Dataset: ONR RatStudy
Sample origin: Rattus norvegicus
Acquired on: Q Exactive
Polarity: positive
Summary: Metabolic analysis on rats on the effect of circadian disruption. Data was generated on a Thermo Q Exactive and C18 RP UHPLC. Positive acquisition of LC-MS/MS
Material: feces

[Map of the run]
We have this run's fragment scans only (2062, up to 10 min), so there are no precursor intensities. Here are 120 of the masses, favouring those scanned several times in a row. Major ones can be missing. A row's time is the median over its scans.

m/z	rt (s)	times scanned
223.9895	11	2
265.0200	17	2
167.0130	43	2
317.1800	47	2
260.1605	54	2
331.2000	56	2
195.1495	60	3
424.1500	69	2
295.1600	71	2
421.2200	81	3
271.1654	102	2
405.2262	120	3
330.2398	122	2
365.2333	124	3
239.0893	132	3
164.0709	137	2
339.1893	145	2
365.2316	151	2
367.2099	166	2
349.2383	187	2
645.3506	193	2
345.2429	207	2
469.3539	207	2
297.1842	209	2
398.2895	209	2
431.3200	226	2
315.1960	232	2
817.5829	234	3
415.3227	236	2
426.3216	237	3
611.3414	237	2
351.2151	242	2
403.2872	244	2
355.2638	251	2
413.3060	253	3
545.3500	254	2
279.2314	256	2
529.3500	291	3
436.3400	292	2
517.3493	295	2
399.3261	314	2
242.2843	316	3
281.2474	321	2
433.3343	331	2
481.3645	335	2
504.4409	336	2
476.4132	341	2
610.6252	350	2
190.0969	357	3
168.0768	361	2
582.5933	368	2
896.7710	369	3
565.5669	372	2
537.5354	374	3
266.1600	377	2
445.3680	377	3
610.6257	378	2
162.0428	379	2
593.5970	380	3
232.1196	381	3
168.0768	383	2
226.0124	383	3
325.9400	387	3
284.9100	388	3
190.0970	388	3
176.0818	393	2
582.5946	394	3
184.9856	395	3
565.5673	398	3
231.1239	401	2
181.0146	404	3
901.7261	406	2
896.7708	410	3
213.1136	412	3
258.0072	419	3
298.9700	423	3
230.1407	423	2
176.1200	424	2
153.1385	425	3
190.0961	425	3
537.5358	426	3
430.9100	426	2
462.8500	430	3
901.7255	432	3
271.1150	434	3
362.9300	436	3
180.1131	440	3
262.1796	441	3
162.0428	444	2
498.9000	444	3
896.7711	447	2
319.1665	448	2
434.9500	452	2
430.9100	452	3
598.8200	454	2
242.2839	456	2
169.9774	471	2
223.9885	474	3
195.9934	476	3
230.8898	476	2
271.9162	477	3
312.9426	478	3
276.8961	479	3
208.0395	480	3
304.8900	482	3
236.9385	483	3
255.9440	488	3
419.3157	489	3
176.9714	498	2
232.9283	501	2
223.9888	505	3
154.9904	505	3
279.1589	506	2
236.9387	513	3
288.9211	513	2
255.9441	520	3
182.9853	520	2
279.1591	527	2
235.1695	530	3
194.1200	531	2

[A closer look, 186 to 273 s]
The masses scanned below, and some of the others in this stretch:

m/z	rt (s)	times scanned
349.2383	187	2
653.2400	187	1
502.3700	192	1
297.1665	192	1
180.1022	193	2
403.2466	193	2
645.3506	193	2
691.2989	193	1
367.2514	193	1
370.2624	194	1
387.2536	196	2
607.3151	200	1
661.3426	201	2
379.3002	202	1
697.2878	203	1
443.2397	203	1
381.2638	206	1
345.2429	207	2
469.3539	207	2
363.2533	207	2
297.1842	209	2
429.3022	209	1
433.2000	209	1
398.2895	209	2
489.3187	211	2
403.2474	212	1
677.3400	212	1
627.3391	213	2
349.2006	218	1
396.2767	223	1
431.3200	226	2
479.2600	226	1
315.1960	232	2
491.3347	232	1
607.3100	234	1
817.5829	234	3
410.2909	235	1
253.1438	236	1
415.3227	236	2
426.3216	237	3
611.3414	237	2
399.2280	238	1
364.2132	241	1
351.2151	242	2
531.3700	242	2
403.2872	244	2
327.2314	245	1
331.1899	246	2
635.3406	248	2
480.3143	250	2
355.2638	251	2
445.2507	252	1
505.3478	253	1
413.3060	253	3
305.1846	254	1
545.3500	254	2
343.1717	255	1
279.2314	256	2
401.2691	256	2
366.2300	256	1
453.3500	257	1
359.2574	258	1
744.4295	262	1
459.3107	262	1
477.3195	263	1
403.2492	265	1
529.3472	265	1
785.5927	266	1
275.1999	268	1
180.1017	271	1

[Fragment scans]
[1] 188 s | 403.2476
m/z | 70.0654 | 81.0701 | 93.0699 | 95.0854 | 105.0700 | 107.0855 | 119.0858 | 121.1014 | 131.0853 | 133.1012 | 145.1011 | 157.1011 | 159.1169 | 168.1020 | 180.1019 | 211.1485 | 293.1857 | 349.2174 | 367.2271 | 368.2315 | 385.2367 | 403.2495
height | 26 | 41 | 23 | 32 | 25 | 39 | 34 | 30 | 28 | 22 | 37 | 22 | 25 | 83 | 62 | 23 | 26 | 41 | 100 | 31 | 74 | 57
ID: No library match. No formula scored well. Neutral losses: H2O to 385.2367, 2 H2O to 367.2271, 3 H2O to 349.2174. By mass alone: 145.1011 C11H13+, 119.0858 C9H11+, 107.0855 C8H11+, 95.0854 C7H11+, 81.0701 C6H9+.

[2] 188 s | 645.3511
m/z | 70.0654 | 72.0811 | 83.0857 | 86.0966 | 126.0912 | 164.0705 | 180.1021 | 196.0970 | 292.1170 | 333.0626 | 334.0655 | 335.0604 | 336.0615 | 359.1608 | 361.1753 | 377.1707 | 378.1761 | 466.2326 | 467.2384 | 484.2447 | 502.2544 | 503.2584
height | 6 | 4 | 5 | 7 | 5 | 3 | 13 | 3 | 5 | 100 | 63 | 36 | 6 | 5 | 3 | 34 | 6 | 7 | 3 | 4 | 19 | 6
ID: Ion formula probably C33H49N4O9+. Another ion of the same compound would help confirm this.

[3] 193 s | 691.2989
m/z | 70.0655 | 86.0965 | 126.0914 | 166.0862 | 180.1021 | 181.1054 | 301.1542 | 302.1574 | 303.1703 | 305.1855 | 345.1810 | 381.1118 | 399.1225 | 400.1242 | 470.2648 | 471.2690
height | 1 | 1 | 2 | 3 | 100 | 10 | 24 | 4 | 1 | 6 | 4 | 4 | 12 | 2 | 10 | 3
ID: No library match. Tentative formulas, best first: C37H47N4O5S2+, score 0.32.

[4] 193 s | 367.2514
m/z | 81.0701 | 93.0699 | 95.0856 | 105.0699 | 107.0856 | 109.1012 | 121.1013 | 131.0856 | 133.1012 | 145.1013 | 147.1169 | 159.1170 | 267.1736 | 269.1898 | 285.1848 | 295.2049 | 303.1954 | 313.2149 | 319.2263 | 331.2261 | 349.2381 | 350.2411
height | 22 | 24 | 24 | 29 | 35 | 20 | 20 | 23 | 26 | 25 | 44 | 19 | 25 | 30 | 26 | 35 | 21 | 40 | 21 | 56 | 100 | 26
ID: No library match. No formula scored well. By mass alone: 147.1169 C11H15+, 145.1013 C11H13+, 133.1012 C10H13+, 107.0856 C8H11+, 105.0699 C8H9+.

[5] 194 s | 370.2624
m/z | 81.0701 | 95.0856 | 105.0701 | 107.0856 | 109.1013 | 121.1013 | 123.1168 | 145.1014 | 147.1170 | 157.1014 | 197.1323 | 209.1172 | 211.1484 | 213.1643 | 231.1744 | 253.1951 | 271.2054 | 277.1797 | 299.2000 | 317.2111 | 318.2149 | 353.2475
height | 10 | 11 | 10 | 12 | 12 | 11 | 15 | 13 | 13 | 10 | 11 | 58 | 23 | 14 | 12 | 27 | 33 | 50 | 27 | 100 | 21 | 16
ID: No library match. No formula scored well. By mass alone: 147.1170 C11H15+, 145.1014 C11H13+, 123.1168 C9H15+, 109.1013 C8H13+, 107.0856 C8H11+.

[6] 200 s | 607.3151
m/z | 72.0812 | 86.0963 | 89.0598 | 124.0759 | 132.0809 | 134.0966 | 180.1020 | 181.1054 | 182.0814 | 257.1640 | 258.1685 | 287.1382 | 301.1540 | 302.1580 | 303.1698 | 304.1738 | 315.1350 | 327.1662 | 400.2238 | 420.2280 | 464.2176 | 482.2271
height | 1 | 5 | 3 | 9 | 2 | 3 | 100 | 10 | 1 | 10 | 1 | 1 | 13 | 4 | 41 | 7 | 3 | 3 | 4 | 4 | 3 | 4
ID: Assigned product ions: 303.1698 C17H23N2O3+, 301.1540 C17H21N2O3+, 257.1640 C16H21N2O+, 180.1020 C10H14NO2+. Likely formula C33H42N4O7 ([M+H]+, ion C33H43N4O7+).

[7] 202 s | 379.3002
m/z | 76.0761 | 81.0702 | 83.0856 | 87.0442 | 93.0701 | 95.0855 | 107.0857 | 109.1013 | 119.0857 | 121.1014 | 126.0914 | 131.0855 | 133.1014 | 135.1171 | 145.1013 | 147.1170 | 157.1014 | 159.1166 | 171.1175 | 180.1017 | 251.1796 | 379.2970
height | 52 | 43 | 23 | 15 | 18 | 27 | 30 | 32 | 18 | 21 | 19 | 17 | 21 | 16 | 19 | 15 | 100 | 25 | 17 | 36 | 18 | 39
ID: Fragment formulas: 157.1014 C12H13+, 109.1013 C8H13+, 81.0702 C6H9+. The ion is C27H39O+.

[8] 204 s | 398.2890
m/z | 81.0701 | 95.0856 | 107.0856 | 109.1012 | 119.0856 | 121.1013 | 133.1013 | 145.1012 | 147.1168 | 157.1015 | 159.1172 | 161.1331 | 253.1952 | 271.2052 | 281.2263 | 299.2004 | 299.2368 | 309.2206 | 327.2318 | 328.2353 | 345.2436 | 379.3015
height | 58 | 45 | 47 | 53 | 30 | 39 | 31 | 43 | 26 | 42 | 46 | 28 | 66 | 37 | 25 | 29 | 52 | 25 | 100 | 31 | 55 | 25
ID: Peaks explained: 327.2318 C22H31O2+, 253.1952 C19H25+, 81.0701 C6H9+. Likely formula C22H36O5 ([M+NH4]+, ion C22H40NO5+).
Candidates for C22H36O5 [M+NH4]+, with the chance of each: Dinorhyocholic acid, CC(C(=O)O)C1CCC2C3C(O)C(O)C4CC(O)CCC4(C)C3CCC12C 11%; Dinoravicholic acid, CC(C(=O)O)C1C(O)CC2C3C(O)CC4CC(O)CCC4(C)C3CCC21C 7%; CC(C(=O)O)C1CCC2C3CCC4CC(O)(O)CCC4(C)C3CC(O)C12C 4%; something else 78%

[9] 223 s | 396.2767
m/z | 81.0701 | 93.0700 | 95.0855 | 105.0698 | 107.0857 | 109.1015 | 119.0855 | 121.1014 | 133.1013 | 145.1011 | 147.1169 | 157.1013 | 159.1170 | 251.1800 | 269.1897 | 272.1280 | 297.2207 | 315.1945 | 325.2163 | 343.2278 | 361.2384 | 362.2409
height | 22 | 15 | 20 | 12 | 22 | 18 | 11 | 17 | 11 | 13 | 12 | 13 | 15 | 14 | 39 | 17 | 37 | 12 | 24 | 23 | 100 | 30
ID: Peaks explained: 361.2384 C22H33O4+, 269.1897 C19H25O+. Likely formula C22H34O5 ([M+NH4]+, ion C22H38NO5+).

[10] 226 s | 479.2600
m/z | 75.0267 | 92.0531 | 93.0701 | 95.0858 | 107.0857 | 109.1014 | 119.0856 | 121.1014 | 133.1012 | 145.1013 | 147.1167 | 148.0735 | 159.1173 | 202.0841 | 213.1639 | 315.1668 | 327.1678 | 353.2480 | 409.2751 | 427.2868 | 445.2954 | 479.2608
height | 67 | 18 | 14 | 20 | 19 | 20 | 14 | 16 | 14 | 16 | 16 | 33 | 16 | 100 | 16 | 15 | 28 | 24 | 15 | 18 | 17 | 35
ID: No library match. No formula scored well. By mass alone: 147.1167 C11H15+, 121.1014 C9H13+, 109.1014 C8H13+, 107.0857 C8H11+, 95.0858 C7H11+.

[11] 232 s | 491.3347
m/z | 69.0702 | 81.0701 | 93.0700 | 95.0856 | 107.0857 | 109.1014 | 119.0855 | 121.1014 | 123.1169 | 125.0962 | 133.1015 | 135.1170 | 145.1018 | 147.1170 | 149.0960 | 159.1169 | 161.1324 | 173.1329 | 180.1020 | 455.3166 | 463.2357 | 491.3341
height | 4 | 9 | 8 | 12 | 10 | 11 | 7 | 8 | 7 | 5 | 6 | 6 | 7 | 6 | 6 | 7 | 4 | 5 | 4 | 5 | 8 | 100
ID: Ion formula probably C29H47O6+. Another ion of the same compound would help confirm this.

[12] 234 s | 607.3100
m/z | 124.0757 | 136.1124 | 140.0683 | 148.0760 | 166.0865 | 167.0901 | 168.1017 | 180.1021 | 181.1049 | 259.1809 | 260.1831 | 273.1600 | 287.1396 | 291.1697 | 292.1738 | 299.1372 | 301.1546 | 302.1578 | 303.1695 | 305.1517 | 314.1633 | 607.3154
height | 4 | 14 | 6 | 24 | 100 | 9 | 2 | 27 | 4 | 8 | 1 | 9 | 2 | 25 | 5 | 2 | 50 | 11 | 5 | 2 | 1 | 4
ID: Peaks explained: 301.1546 C17H21N2O3+, 166.0865 C9H12NO2+. The ion is C33H43N4O7+. Class: Tetrapyrroles and derivatives.

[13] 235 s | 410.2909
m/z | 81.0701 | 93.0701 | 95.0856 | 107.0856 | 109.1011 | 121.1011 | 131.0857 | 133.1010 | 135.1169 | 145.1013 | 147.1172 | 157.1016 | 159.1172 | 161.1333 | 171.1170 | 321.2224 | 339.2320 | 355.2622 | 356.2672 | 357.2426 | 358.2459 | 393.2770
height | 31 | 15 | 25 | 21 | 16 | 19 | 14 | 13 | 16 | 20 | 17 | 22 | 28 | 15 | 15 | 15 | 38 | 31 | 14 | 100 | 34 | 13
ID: Peaks explained: 357.2426 C23H33O3+, 339.2320 C23H31O2+, 159.1172 C12H15+, 81.0701 C6H9+. Likely formula C23H36O5 ([M+NH4]+, ion C23H40NO5+).
Candidates for C23H36O5 [M+NH4]+, with the chance of each: CC(CCC(=O)O)C1CCC2C3C(O)CC4CC(O)CCC4(C)C3CC3OC312 18%; 20,22-dihydrodigoxigenin, CC12CCC(O)CC1CCC1C2CC(O)C2(C)C(C3COC(=O)C3)CCC12O 15%; something else 67%

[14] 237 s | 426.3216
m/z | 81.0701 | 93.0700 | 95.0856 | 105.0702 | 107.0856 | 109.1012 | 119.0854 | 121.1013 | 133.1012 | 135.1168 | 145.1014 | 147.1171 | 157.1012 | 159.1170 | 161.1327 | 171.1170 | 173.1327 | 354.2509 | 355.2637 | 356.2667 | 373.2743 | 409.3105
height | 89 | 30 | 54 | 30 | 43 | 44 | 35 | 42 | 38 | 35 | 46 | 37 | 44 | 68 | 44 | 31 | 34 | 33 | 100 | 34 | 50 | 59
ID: Peaks explained: 355.2637 C24H35O2+, 159.1170 C12H15+, 95.0856 C7H11+, 81.0701 C6H9+. Likely formula C24H40O5 ([M+NH4]+, ion C24H44NO5+). Class: Steroids and steroid derivatives.
Candidates for C24H40O5 [M+NH4]+, with the chance of each: 3beta,5alpha,6beta-Trihydroxycholan-24-oic Acid, CC(CCC(=O)O)C1CCC2C3CC(O)C4(O)CC(O)CCC4(C)C3CCC12C 6%; 6a,12a-Dihydroxylithocholic acid, CC(CCC(=O)O)C1CCC2C3CC(O)C4CC(O)CCC4(C)C3CC(O)C12C 5%; Muricholic acid, CC(CCC(=O)O)C1CCC2C3C(O)C(O)C4CC(O)CCC4(C)C3CCC12C 4%; 1beta,3alpha,7alpha-Trihydroxy-5beta-cholan-24-oic Acid, CC(CCC(=O)O)C1CCC2C3C(O)CC4CC(O)CC(O)C4(C)C3CCC12C 4%; 3a,7a,14a-(OH)3-5b-cholanic acid, CC(CCC(=O)O)C1CCC2(O)C3C(O)CC4CC(O)CCC4(C)C3CCC12C 4%; something else 77%

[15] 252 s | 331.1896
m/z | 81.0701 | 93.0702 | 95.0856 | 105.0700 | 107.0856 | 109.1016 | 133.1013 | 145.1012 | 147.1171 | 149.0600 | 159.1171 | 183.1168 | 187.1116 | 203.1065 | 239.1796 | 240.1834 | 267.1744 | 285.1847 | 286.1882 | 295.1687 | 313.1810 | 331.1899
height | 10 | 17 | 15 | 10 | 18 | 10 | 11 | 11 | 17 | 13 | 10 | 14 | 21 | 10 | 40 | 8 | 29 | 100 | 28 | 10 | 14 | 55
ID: Fragments: 285.1847 C19H25O2+, 267.1744 C19H23O+, 239.1796 C18H23+, 147.1171 C11H15+, 107.0856 C8H11+, 93.0702 C7H9+. Level 3: related to the [M+H]+ ion of Gibberellin A12, C=C1CC23CC1CCC2C1(C)CCCC(C)(C(=O)O)C1C3C(=O)O, with -H2 (-2.0157 Da). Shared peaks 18, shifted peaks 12. Likely C20H26O4, observed as [M+H]+. The scaffold is a hypothesis.

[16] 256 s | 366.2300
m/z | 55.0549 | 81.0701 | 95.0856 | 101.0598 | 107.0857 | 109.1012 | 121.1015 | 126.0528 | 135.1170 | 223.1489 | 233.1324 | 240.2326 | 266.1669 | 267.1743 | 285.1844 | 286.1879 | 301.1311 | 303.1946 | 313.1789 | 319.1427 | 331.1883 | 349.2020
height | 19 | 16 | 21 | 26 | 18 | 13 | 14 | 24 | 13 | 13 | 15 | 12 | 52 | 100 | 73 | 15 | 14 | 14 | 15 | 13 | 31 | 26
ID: Fragment formulas: 285.1844 C19H25O2+, 267.1743 C19H23O+. Likely formula C20H28O5 ([M+NH4]+, ion C20H32NO5+).

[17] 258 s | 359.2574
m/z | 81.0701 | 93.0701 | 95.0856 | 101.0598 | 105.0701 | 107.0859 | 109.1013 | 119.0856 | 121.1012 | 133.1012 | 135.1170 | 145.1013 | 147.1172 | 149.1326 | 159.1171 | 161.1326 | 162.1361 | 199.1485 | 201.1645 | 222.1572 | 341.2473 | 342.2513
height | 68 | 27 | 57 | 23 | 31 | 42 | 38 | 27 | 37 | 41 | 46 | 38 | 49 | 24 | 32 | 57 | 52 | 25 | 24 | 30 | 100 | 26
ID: The ion is C23H35O3+. Class: Steroids and steroid derivatives. A better scan would help confirm this.
Candidates, with the chance of each: CC(=O)OC1CCC2(C)C(CCC3C2CCC24CCC(=O)C2CCC34)C1 as [M+H]+ 7%; CC(=O)OC1CCC2(C)C(CCC3C4CC=C(C(C)=O)C4(C)CCC32)C1 as [M+H]+ 4%; Noravicholic acid, CC(CC(=O)O)C1C(O)CC2C3C(O)CC4CC(O)CCC4(C)C3CCC21C as [M+H-2H2O]+ 3%; something else 86%

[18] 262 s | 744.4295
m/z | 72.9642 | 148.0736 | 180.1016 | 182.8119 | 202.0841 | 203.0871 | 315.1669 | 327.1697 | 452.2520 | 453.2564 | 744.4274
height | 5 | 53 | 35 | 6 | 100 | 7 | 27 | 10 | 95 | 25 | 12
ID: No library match. Tentative formulas, best first: C34H67NO14P+, score 0.16; C39H63NNaO11+, score 0.11.

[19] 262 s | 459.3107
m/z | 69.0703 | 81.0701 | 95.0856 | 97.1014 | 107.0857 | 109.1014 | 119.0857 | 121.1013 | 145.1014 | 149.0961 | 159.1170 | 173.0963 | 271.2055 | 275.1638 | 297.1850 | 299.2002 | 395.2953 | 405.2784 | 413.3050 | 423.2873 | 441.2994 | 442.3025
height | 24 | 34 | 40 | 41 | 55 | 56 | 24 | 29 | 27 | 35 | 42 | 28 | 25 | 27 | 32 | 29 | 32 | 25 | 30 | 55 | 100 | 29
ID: Assigned ions: 441.2994 C28H41O4+, 159.1170 C12H15+, 109.1014 C8H13+, 107.0857 C8H11+. The ion is C28H43O5+.

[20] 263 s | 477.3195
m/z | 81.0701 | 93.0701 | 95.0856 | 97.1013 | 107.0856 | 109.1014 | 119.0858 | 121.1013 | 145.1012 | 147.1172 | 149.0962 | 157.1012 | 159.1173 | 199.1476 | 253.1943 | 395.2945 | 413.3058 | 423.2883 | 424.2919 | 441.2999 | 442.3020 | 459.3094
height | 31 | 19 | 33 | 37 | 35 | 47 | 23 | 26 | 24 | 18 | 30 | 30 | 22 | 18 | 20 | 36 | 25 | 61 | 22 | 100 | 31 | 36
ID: Assigned ions: 459.3094 C28H43O5+, 441.2999 C28H41O4+, 423.2883 C28H39O3+, 395.2945 C27H39O2+, 109.1014 C8H13+, 97.1013 C7H13+. The ion is C28H45O6+.

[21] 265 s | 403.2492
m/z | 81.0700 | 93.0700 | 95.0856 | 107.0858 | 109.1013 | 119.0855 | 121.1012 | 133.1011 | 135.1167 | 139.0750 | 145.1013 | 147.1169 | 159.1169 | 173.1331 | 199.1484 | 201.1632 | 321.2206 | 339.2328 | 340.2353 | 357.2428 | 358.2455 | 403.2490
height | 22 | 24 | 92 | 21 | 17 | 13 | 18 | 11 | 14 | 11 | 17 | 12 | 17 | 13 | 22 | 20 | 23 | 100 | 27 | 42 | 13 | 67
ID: Peaks explained: 357.2428 C23H33O3+, 339.2328 C23H31O2+, 95.0856 C7H11+. Likely formula C24H34O5 ([M+H]+, ion C24H35O5+).

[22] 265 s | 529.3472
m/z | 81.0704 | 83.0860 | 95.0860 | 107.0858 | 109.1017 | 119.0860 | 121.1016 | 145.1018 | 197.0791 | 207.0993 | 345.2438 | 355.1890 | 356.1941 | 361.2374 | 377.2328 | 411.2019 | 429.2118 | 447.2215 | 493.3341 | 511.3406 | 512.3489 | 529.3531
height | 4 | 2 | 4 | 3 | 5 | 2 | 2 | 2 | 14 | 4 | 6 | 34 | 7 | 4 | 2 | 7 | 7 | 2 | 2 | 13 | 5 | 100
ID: Fragments: 511.3406 C30H48NaO5+, 355.1890 C20H28NaO4+, 197.0791 C8H14NaO4+. Likely formula C30H50O6 ([M+Na]+, ion C30H50NaO6+).

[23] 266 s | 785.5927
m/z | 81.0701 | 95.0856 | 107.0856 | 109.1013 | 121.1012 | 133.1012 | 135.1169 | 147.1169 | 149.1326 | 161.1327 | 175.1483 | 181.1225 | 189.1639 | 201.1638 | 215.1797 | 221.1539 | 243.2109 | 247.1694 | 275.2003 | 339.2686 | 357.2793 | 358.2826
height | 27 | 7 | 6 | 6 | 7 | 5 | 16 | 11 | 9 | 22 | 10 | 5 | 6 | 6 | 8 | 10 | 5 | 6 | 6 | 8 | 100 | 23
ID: Fragment formulas: 357.2793 C24H37O2+, 175.1483 C13H19+, 161.1327 C12H17+, 147.1169 C11H15+, 135.1169 C10H15+, 81.0701 C6H9+. The ion is C48H81O8+. Class: Steroids and steroid derivatives.

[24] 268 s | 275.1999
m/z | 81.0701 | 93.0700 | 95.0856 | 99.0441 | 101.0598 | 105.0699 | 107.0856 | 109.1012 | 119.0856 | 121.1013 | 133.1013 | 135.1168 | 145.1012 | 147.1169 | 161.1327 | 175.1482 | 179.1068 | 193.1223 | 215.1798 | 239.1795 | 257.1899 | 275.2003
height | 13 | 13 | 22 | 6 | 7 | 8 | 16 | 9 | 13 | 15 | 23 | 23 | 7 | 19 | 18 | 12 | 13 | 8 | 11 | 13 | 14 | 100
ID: Fragments: 135.1168 C10H15+, 133.1013 C10H13+, 95.0856 C7H11+. The ion is C18H27O2+.

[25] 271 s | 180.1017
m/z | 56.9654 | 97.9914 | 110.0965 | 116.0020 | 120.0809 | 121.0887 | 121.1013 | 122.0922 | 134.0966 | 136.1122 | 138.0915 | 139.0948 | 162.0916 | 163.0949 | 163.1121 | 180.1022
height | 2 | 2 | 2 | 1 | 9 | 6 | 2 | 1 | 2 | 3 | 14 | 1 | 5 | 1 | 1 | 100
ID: Assigned product ions: 162.0916 C10H12NO+, 138.0915 C8H12NO+, 136.1122 C9H14N+, 121.1013 C9H13+, 120.0809 C8H10N+, 110.0965 C7H12N+. The ion is C10H14NO2+.

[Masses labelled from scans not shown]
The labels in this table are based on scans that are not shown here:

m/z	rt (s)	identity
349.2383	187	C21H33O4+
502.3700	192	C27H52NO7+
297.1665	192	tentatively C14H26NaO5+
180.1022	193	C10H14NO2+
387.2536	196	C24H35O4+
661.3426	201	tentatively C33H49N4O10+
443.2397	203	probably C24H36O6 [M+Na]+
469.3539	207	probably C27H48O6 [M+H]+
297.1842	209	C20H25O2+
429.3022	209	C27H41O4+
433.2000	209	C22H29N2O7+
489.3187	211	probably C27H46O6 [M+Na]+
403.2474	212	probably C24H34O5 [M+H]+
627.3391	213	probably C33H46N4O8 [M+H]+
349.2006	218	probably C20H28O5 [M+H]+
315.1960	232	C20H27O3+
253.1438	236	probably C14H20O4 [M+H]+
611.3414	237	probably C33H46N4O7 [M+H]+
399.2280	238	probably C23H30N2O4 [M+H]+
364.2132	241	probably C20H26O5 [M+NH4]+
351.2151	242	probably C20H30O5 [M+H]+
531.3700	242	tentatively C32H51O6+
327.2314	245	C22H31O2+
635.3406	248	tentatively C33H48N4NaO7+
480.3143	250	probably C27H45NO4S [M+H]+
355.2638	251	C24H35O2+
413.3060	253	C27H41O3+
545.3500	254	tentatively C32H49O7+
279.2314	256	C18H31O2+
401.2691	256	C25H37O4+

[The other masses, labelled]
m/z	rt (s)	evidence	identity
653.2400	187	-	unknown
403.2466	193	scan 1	unknown
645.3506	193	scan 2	tentatively C33H49N4O9+
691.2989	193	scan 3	unknown
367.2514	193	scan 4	unknown
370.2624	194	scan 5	unknown
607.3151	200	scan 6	probably C33H42N4O7 [M+H]+
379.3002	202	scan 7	C27H39O+
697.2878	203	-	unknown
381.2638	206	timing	probably [M+H]+ of the molecule that gives 398.2895 (C22H36O5)
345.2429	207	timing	probably [M+H-2H2O]+ of the molecule that gives 398.2895 (C22H36O5)
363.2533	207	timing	probably [M+H-H2O]+ of the molecule that gives 398.2895 (C22H36O5)
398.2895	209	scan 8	probably C22H36O5 [M+NH4]+
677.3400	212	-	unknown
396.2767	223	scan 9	probably C22H34O5 [M+NH4]+
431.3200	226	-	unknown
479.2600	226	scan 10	unknown
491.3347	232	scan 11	tentatively C29H47O6+
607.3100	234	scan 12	C33H43N4O7+
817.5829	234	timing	probably [2M+H]+ of the molecule that gives 426.3216 (C24H40O5)
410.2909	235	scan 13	probably C23H36O5 [M+NH4]+
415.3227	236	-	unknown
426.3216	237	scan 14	probably C24H40O5 [M+NH4]+
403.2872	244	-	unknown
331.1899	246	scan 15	probably C20H26O4 [M+H]+
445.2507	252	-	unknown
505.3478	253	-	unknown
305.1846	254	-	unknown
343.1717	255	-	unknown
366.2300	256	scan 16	probably C20H28O5 [M+NH4]+
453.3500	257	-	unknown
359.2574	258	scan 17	probably C23H35O3+
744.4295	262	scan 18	unknown
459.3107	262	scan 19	C28H43O5+
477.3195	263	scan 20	C28H45O6+
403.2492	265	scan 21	probably C24H34O5 [M+H]+
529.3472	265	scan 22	probably C30H50O6 [M+Na]+
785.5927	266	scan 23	C48H81O8+
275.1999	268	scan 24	C18H27O2+
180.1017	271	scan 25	C10H14NO2+

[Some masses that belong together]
- At 209 s, 4 masses probably come from one molecule, C22H36O5: 398.2895 [M+NH4]+, 381.2638 [M+H]+, 363.2533 [M+H-H2O]+ and 345.2429 [M+H-2H2O]+.
- At 237 s, 2 masses probably come from one molecule, C24H40O5: 426.3216 [M+NH4]+ and 817.5829 [2M+H]+.